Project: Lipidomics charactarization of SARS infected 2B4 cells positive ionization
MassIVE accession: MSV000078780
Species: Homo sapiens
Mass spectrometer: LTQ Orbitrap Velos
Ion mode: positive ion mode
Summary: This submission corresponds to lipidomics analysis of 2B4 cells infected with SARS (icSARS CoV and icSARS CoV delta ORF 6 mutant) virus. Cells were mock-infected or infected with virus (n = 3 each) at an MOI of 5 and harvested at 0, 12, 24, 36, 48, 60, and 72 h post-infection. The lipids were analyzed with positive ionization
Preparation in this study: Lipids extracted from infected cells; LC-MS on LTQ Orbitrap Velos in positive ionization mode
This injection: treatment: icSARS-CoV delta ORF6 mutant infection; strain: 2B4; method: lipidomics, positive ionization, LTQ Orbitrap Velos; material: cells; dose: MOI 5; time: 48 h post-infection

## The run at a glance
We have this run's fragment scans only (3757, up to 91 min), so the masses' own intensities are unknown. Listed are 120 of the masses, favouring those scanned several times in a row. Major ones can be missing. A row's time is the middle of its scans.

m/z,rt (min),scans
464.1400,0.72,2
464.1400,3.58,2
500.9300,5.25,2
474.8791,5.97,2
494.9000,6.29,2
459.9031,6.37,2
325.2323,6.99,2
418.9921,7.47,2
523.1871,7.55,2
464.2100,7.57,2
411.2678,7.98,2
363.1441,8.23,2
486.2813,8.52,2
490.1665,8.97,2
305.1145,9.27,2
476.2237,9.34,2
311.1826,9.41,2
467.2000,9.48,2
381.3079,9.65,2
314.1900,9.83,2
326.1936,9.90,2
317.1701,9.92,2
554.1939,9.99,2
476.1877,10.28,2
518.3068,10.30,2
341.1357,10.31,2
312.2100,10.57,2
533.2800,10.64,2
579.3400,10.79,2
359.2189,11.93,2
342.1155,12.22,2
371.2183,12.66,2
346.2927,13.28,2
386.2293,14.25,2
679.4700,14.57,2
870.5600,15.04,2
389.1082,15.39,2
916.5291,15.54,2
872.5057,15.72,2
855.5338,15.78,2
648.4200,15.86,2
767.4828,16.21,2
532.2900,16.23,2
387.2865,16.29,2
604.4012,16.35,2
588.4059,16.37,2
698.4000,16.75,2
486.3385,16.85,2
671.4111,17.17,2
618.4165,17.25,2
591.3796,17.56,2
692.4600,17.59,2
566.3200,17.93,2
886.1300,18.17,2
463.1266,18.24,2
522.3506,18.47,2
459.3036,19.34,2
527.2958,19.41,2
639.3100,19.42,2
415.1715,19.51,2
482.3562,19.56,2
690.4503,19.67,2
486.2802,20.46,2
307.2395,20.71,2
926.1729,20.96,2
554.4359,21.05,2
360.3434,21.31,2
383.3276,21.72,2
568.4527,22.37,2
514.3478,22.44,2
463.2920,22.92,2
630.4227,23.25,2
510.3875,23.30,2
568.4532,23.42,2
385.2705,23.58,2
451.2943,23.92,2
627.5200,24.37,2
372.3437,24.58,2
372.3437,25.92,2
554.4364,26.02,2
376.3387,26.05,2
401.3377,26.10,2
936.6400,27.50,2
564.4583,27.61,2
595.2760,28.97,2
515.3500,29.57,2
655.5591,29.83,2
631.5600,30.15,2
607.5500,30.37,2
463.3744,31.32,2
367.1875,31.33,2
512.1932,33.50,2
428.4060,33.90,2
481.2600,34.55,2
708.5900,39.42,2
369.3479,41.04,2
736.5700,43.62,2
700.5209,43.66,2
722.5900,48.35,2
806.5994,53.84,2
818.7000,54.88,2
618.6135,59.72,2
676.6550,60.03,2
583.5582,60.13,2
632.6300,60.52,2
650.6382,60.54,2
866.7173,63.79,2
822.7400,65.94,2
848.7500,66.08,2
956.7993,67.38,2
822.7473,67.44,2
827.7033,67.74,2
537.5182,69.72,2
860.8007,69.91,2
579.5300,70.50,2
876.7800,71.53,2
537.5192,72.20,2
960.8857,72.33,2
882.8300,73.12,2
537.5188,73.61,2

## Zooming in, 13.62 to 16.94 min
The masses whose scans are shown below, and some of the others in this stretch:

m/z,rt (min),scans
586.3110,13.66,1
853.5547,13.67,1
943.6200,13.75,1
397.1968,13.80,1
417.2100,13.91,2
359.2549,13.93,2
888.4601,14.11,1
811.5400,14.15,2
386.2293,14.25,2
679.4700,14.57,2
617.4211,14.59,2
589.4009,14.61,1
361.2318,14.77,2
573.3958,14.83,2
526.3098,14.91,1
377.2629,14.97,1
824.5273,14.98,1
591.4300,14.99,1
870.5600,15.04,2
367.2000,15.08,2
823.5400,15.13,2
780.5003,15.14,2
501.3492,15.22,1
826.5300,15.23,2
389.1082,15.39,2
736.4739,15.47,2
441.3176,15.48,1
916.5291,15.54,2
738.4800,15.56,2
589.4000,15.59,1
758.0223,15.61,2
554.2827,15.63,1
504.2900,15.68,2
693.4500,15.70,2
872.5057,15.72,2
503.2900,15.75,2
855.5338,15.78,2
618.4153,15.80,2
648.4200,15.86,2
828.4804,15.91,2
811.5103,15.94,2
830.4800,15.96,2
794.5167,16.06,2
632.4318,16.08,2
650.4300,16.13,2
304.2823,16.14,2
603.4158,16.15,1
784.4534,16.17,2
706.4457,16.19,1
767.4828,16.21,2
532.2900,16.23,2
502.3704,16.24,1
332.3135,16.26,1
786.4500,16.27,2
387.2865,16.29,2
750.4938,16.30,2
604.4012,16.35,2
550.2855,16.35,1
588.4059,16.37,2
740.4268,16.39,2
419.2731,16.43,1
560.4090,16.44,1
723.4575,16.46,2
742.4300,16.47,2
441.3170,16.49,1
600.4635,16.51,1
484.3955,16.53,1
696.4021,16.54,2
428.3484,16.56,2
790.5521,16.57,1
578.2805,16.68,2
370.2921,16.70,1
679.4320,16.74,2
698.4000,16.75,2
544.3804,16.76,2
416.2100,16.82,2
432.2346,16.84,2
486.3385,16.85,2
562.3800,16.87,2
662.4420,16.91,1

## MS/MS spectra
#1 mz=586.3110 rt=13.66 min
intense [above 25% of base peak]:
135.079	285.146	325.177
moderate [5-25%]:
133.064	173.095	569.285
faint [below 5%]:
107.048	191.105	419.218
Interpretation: Tentatively CC(C)(c1ccc(O)cc1)c1ccc(OCC(O)COc2ccc(C(C)(C)c3ccc(OCC4CO4)cc3)cc2)cc1 or a related isomer (C36H40O6, [M+NH4]+). Confidence 0.50. Class: Benzene and substituted derivatives.
Chance of each structure for C36H40O6 [M+NH4]+: 0.22 CC(C)(c1ccc(O)cc1)c1ccc(OCC(O)COc2ccc(C(C)(C)c3ccc(OCC4CO4)cc3)cc2)cc1; 0.22 CC1(C)c2ccc(cc2)OCC(O)COc2ccc(cc2)C(C)(C)c2ccc(cc2)OCC(O)COc2ccc1cc2; 0.56 not listed
Fragment ions: 569.285 = C36H41O6+; 419.218 = C27H31O4+; 325.177 = C21H25O3+; 285.146 = C18H21O3+; 173.095 = C12H13O+; 135.079 = C9H11O+; 133.064 = C9H9O+

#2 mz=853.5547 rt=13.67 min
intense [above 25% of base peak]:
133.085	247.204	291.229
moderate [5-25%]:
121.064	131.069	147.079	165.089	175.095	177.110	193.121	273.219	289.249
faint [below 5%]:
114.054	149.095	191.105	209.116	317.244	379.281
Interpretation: Small ions: 133.085 C6H13O3+, 121.064 C8H9O+.

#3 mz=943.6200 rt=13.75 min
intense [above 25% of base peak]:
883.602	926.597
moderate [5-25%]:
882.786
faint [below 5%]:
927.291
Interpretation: Precursor loses NH3 to 926.597, C2H4O2 to 883.602.

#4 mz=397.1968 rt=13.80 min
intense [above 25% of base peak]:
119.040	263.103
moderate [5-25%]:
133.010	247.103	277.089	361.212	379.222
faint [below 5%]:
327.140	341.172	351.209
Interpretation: Tentative composition C24H29O5+. A better scan would help confirm this. Some main peaks are unassigned, so the spectrum may be mixed.

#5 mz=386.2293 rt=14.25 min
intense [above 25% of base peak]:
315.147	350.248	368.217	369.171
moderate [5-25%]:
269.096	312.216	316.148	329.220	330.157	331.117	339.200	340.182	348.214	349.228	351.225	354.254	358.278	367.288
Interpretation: Tentative composition C23H32NO4+. A better scan would help confirm this. Some main peaks are unassigned, so the spectrum may be mixed.

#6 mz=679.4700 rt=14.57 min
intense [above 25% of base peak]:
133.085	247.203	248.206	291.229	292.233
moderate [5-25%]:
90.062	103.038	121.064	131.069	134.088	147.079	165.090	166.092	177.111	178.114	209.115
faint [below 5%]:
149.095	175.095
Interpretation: Small ions: 131.069 C6H11O3+, 121.064 C8H9O+, 103.038 C4H7O3+.

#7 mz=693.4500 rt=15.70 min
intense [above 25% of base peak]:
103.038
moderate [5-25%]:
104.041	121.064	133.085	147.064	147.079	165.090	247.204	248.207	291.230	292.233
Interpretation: Small ions: 133.085 C6H13O3+, 121.064 C8H9O+, 103.038 C4H7O3+.

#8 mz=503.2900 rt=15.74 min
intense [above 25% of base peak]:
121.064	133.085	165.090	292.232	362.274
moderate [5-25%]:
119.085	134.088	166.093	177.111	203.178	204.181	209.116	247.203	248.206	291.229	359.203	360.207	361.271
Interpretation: Small ions: 133.085 C6H13O3+, 121.064 C8H9O+, 119.085 C9H11+.

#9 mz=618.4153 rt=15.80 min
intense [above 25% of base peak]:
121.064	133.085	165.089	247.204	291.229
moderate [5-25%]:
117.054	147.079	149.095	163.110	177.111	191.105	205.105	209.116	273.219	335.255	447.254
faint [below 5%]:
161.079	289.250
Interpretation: Likely formula C32H56O10 ([M+NH4]+, ion C32H60NO10+). Confidence 0.92.
Chance of each structure for C32H56O10 [M+NH4]+: 0.48 CCCCCCCCCc1ccc(OCCOCCOCCOCCOCCOCCOCCOCCC(=O)O)cc1; 0.06 CCCCCCCCCc1ccc(OCCOCCOCCOCCOCCOCCOCCOCC(=O)OC)cc1; 0.46 not listed
Fragment ions: 447.254 = C22H39O9+; 335.255 = C21H35O3+; 291.229 = C19H31O2+; 289.250 = C20H33O+; 273.219 = C19H29O+; 247.204 = C17H27O+; 209.116 = C12H17O3+; 205.105 = C9H17O5+; 191.105 = C12H15O2+; 177.111 = C8H17O4+; 165.089 = C10H13O2+; 163.110 = C11H15O+; 161.079 = C7H13O4+; 149.095 = C10H13O+; 147.079 = C10H11O+; 133.085 = C6H13O3+; 121.064 = C8H9O+; 117.054 = C5H9O3+

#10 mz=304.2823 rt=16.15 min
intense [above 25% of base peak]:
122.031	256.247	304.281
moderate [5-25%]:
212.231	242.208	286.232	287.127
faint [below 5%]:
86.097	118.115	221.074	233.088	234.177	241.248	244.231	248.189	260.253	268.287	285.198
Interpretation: The ion is C17H38NO3+. A better scan would help confirm this.

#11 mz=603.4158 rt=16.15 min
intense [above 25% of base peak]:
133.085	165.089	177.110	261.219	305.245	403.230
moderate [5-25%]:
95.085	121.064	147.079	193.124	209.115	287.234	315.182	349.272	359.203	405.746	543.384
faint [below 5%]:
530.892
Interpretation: Small ions: 133.085 C6H13O3+, 121.064 C8H9O+, 95.085 C7H11+. Tentative formulas, best first: C31H59N2O9+ 0.44.

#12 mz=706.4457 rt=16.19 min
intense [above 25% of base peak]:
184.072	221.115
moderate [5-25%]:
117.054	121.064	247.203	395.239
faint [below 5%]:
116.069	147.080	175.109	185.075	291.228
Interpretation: Small ions: 121.064 C8H9O+, 117.054 C5H9O3+.

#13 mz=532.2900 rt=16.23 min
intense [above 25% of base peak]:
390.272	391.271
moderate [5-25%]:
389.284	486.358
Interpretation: Tentative composition C26H45NO8P+. What was isolated is the M+2 isotope of that ion.

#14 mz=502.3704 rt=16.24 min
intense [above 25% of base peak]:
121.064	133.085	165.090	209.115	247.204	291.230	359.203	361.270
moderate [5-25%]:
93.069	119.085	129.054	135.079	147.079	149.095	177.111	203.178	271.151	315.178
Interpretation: Tentatively CCCCCCCCCc1ccc(OCCOCCOCCOCCOCCOCCO)cc1 or a related isomer (C27H48O7, [M+NH4]+). Confidence 0.51.
Chance of each structure for C27H48O7 [M+NH4]+: 0.37 CCCCCCCCCc1ccc(OCCOCCOCCOCCOCCOCCO)cc1; 0.29 CCCCCCC(C)(C)c1ccc(OCCOCCOCCOCCOCCOCCO)cc1; 0.04 CCC(C)CCC(CC)c1ccc(OCCOCCOCCOCCOCCOCCO)cc1; 0.30 not listed
Fragment ions: 359.203 = C18H31O7+; 315.178 = C16H27O6+; 271.151 = C14H23O5+; 247.204 = C17H27O+; 209.115 = C12H17O3+; 203.178 = C15H23+; 165.090 = C10H13O2+; 149.095 = C10H13O+; 147.079 = C10H11O+; 135.079 = C9H11O+; 129.054 = C6H9O3+; 121.064 = C8H9O+; 119.085 = C9H11+; 93.069 = C7H9+

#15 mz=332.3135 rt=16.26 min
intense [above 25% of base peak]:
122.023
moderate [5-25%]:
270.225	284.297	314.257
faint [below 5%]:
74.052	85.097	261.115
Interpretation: The ion is C19H42NO3+. A better scan would help confirm this.

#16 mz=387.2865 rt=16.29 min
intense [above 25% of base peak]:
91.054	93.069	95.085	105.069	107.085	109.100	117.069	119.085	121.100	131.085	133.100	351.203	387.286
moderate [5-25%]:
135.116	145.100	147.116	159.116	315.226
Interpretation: The ion is C25H39O3+. Confidence 0.99.
Fragment ions: 387.286 = C25H39O3+ precursor; 159.116 = C12H15+; 147.116 = C11H15+; 145.100 = C11H13+; 135.116 = C10H15+; 133.100 = C10H13+; 131.085 = C10H11+; 121.100 = C9H13+; 119.085 = C9H11+; 117.069 = C9H9+; 109.100 = C8H13+; 107.085 = C8H11+; 105.069 = C8H9+; 95.085 = C7H11+; 93.069 = C7H9+; 91.054 = C7H7+

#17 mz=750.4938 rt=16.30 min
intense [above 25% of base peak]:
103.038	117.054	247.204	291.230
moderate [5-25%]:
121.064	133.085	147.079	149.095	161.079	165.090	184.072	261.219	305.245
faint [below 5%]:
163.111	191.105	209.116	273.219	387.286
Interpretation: [M+NH4]+ of C38H68O13, probably CCCCCCCCCc1ccc(OCCOCCOCCOCCOCCOCCOCCOCCOCCOCCOCC(=O)OC)cc1. Confidence 0.72.
Chance of each structure for C38H68O13 [M+NH4]+: 0.72 CCCCCCCCCc1ccc(OCCOCCOCCOCCOCCOCCOCCOCCOCCOCCOCC(=O)OC)cc1; 0.05 CCCCCCCCCc1ccc(OCCOCCOCCOCCOCCOCCOCCOCCOCCOCCOCCC(=O)O)cc1; 0.23 not listed
Fragment ions: 387.286 = C25H39O3+; 305.245 = C20H33O2+; 291.230 = C19H31O2+ (piece *CCOCCOc1ccc(CCCCCCCCC)cc1); 273.219 = C19H29O+; 261.219 = C18H29O+; 247.204 = C17H27O+ (piece *CCOc1ccc(CCCCCCCCC)cc1); 209.116 = C12H17O3+; 191.105 = C12H15O2+; 165.090 = C10H13O2+; 161.079 = C7H13O4+ (piece *CCOCCOCC(=O)OC); 149.095 = C10H13O+; 147.079 = C10H11O+; 133.085 = C6H13O3+; 121.064 = C8H9O+; 117.054 = C5H9O3+ (piece *CCOCC(=O)OC); 103.038 = C4H7O3+ (piece *COCC(=O)OC)

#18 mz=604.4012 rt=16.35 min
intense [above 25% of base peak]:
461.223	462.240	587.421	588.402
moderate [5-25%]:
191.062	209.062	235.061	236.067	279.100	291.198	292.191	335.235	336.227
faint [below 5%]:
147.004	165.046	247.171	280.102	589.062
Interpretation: Tentative composition C31H58NO10+. A better scan would help confirm this. Some main peaks are unassigned, so the spectrum may be mixed.

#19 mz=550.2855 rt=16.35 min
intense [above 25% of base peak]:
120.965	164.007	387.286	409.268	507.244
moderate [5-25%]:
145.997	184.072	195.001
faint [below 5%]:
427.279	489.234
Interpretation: The ion is C27H46NNaO7P+. Confidence 0.96. Class: Glycerophospholipids.
Fragment ions: 507.244 = C25H41NaO7P+; 409.268 = C25H38NaO3+; 387.286 = C25H39O3+; 195.001 = C3H9NaO6P+; 164.007 = C2H8NNaO4P+; 145.997 = C2H6NNaO3P+

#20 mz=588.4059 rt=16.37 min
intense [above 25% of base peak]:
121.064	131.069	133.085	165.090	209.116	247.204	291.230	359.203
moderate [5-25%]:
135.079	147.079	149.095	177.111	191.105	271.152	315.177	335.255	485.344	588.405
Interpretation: Likely formula C31H54O9 ([M+NH4]+, ion C31H58NO9+). Confidence 0.78.
Chance of each structure for C31H54O9 [M+NH4]+: 0.48 CCCCCCCCCc1ccc(OCCOCCOCCOCCOCCOCCOCCC(=O)OC)cc1; 0.15 CCCCCCCCCc1ccc(OCCOCCOCCOCCOCCOCCOCCCC(=O)O)cc1; 0.37 not listed
Fragment ions: 588.405 = C31H58NO9+ precursor; 485.344 = C27H49O7+; 359.203 = C18H31O7+; 335.255 = C21H35O3+; 315.177 = C16H27O6+; 291.230 = C19H31O2+; 271.152 = C14H23O5+; 247.204 = C17H27O+; 209.116 = C12H17O3+; 191.105 = C12H15O2+; 165.090 = C10H13O2+; 149.095 = C10H13O+; 147.079 = C10H11O+; 135.079 = C9H11O+; 131.069 = C6H11O3+; 121.064 = C8H9O+

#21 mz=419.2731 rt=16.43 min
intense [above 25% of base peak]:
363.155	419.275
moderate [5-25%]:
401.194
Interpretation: The ion is C23H40NaO5+. Another ion of the same compound would help confirm this.

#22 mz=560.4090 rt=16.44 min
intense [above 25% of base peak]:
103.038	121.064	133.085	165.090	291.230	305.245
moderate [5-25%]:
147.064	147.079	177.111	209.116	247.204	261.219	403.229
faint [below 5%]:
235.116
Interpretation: Tentative composition C30H58NO8+. Confidence 0.59.
Chance of each structure for C30H54O8 [M+NH4]+: 0.07 CCCCCCCCCCc1ccc(OCCOCCOCCOCCOCCOCCOCCO)cc1 (in silico); 0.03 CCCCCCCC(C)(C)c1ccc(OCCOCCOCCOCCOCCOCCOCCO)cc1 (in silico); 0.90 not listed
Fragment ions: 403.229 = C20H35O8+; 305.245 = C20H33O2+; 291.230 = C19H31O2+; 261.219 = C18H29O+; 247.204 = C17H27O+; 209.116 = C12H17O3+; 165.090 = C10H13O2+; 147.079 = C10H11O+; 147.064 = C6H11O4+; 121.064 = C8H9O+; 103.038 = C4H7O3+

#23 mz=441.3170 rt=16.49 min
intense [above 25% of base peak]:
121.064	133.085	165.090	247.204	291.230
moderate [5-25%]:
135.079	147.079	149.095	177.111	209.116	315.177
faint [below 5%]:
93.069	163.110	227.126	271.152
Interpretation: Tentatively CCCCCCCCCc1ccc(OCCOCCOCCOCCOCCO)cc1 or a related isomer (C25H44O6, [M+H]+). Confidence 0.52. Class: Phenol ethers.
Chance of each structure for C25H44O6 [M+H]+: 0.11 CCCCCCCCCc1ccc(OCCOCCOCCOCCOCCO)cc1; 0.09 CCCCCCC(C)(C)c1ccc(OCCOCCOCCOCCOCCO)cc1; 0.04 CCC(C)CCC(CC)c1ccc(OCCOCCOCCOCCOCCO)cc1; 0.76 not listed
Fragment ions: 315.177 = C16H27O6+; 291.230 = C19H31O2+; 247.204 = C17H27O+; 227.126 = C12H19O4+; 209.116 = C12H17O3+; 165.090 = C10H13O2+; 149.095 = C10H13O+; 147.079 = C10H11O+; 135.079 = C9H11O+; 121.064 = C8H9O+; 93.069 = C7H9+

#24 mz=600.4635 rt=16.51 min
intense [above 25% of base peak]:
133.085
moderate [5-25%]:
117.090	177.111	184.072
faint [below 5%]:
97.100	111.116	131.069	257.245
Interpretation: Likely Polidocanol, CCCCCCCCCCCCOCCOCCOCCOCCOCCOCCOCCOCCOCCO or a close isomer (C30H62O10, [M+NH4]+). Confidence 0.90.
Fragment ions: 257.245 = C16H33O2+; 177.111 = C8H17O4+; 133.085 = C6H13O3+; 131.069 = C6H11O3+; 117.090 = C6H13O2+; 111.116 = C8H15+; 97.100 = C7H13+

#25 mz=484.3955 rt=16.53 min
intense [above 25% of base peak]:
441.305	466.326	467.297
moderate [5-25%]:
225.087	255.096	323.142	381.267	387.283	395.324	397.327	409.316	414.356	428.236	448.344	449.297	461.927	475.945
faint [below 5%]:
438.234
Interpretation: Tentative composition C28H54NO5+. A better scan would help confirm this. Some main peaks are unassigned, so the spectrum may be mixed.

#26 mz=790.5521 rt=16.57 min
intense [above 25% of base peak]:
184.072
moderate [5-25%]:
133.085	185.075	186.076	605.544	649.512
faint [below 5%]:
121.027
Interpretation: Likely formula C42H80NO10P ([M+H]+, ion C42H81NO10P+). Confidence 0.91.
Fragment ions: 649.512 = C36H74O7P+; 605.544 = C39H73O4+; 184.072 = C5H15NO4P+

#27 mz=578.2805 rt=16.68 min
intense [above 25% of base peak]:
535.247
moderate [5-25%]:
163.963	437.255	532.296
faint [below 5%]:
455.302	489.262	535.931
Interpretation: The ion is C28H46NNaO8P+. A better scan would help confirm this.

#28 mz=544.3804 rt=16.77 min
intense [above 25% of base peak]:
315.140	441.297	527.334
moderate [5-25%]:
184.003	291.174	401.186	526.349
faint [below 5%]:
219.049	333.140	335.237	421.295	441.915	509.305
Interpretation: Tentative composition C29H54NO8+. A better scan would help confirm this. Confidence 0.69.
Chance of each structure for C29H50O8 [M+NH4]+: 0.24 CCCCCCCCCc1ccc(OCCOCCOCCOCCOCCOCCC(=O)OC)cc1; 0.03 CCCCCCCCCc1ccc(OCCOCCOCCOCCOCCOCCCC(=O)O)cc1; 0.73 not listed
Fragment ions: 441.297 = C28H41O4+; 315.140 = C15H23O7+

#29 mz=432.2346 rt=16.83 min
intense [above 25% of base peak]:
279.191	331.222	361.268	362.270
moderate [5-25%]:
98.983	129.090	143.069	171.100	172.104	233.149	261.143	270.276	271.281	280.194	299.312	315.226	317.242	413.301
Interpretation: Tentative composition C24H34NO6+. A better scan would help confirm this.

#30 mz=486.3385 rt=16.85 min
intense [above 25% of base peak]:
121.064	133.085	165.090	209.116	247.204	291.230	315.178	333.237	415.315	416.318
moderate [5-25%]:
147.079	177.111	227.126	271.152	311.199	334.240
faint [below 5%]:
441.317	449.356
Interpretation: Likely formula C26H44O7 ([M+NH4]+, ion C26H48NO7+). Confidence 0.93.
Chance of each structure for C26H44O7 [M+NH4]+: 0.26 CCCCCCCCCc1ccc(OCCOCCOCCOCCOCCC(=O)O)cc1; 0.74 not listed
Fragment ions: 315.178 = C16H27O6+; 291.230 = C19H31O2+; 271.152 = C14H23O5+; 247.204 = C17H27O+; 227.126 = C12H19O4+; 209.116 = C12H17O3+; 165.090 = C10H13O2+; 147.079 = C10H11O+; 121.064 = C8H9O+

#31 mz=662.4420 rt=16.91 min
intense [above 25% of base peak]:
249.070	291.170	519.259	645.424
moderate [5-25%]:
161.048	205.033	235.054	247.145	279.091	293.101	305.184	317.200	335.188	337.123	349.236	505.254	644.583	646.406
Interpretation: The ion is C34H64NO11+. A better scan would help confirm this.

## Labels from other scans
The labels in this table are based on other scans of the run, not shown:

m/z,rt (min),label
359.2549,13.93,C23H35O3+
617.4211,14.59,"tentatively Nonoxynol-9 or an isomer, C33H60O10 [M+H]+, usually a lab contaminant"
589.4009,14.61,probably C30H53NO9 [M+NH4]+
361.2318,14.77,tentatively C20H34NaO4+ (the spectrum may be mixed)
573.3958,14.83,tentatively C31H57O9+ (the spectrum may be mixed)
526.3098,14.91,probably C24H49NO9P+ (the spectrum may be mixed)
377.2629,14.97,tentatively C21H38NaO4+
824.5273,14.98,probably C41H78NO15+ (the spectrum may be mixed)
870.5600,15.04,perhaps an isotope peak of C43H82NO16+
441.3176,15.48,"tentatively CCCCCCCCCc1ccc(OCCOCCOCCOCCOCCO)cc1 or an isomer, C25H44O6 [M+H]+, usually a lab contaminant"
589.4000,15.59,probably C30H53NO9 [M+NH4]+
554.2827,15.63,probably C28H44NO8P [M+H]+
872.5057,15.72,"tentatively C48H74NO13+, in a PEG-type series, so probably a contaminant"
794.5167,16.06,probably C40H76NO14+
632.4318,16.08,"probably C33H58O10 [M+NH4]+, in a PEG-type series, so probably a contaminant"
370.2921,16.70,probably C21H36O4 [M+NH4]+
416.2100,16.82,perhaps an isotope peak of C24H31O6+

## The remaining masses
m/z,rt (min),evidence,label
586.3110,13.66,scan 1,"tentatively CC(C)(c1ccc(O)cc1)c1ccc(OCC(O)COc2ccc(C(C)(C)c3ccc(OCC4CO4)cc3)cc2)cc1 or an isomer, C36H40O6 [M+NH4]+, usually a lab contaminant"
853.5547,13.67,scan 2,unknown
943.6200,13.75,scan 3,unknown
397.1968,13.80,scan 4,tentatively C24H29O5+ (the spectrum may be mixed)
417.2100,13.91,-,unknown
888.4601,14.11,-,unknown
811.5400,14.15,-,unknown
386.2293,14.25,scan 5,tentatively C23H32NO4+ (the spectrum may be mixed)
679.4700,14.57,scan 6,unknown
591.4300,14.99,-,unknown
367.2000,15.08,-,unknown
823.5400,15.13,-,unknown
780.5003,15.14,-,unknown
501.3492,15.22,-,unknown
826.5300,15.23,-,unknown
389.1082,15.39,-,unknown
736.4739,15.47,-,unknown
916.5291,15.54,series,"probably a PEG-type polymer or detergent, one of a series with steps of C2H4O"
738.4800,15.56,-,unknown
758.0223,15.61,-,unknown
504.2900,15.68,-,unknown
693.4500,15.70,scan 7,unknown
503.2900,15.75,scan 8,unknown
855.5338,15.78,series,"probably a PEG-type polymer or detergent, one of a series with steps of C2H4O"
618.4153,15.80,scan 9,probably C32H56O10 [M+NH4]+
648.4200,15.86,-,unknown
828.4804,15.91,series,"probably a PEG-type polymer or detergent, one of a series with steps of C2H4O"
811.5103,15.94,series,"probably a PEG-type polymer or detergent, one of a series with steps of C2H4O"
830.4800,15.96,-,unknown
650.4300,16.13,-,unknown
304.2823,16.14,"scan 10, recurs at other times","probably C17H38NO3+ (perhaps background, or a peak's tail)"
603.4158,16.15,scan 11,unknown
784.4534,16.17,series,"probably a PEG-type polymer or detergent, one of a series with steps of C2H4O"
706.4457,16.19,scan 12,unknown
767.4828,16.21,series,"probably a PEG-type polymer or detergent, one of a series with steps of C2H4O"
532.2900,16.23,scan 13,perhaps an isotope peak of C26H45NO8P+
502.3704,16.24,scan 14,"tentatively CCCCCCCCCc1ccc(OCCOCCOCCOCCOCCOCCO)cc1 or an isomer, C27H48O7 [M+NH4]+, usually a lab contaminant"
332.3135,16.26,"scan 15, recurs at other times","probably C19H42NO3+ (perhaps background, or a peak's tail)"
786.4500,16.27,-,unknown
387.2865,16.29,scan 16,C25H39O3+
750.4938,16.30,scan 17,"likely CCCCCCCCCc1ccc(OCCOCCOCCOCCOCCOCCOCCOCCOCCOCCOCC(=O)OC)cc1, C38H68O13 [M+NH4]+, usually a lab contaminant"
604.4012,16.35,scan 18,tentatively C31H58NO10+ (the spectrum may be mixed)
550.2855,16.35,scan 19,C27H46NNaO7P+
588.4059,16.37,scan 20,"probably C31H54O9 [M+NH4]+, in a PEG-type series, so probably a contaminant"
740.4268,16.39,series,"probably a PEG-type polymer or detergent, one of a series with steps of C2H4O"
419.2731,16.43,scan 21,probably C23H40NaO5+
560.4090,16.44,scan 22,tentatively C30H58NO8+
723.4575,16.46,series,"probably a PEG-type polymer or detergent, one of a series with steps of C2H4O"
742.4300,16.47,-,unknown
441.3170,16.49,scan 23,"tentatively CCCCCCCCCc1ccc(OCCOCCOCCOCCOCCO)cc1 or an isomer, C25H44O6 [M+H]+, usually a lab contaminant"
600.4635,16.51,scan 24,"likely Polidocanol or an isomer, C30H62O10 [M+NH4]+, usually a lab contaminant"
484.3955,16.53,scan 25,tentatively C28H54NO5+ (the spectrum may be mixed)
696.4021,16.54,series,"probably a PEG-type polymer or detergent, one of a series with steps of C2H4O"
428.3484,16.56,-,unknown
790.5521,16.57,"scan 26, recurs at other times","probably C42H80NO10P [M+H]+ (perhaps background, or a peak's tail)"
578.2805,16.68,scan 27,probably C28H46NNaO8P+
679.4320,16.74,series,"probably a PEG-type polymer or detergent, one of a series with steps of C2H4O"
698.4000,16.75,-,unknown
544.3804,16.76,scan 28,"tentatively C29H54NO8+, in a PEG-type series, so probably a contaminant"
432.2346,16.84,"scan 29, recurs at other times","tentatively C24H34NO6+ (perhaps background, or a peak's tail)"
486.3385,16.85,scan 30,probably C26H44O7 [M+NH4]+
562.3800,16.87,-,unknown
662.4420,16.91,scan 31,probably C34H64NO11+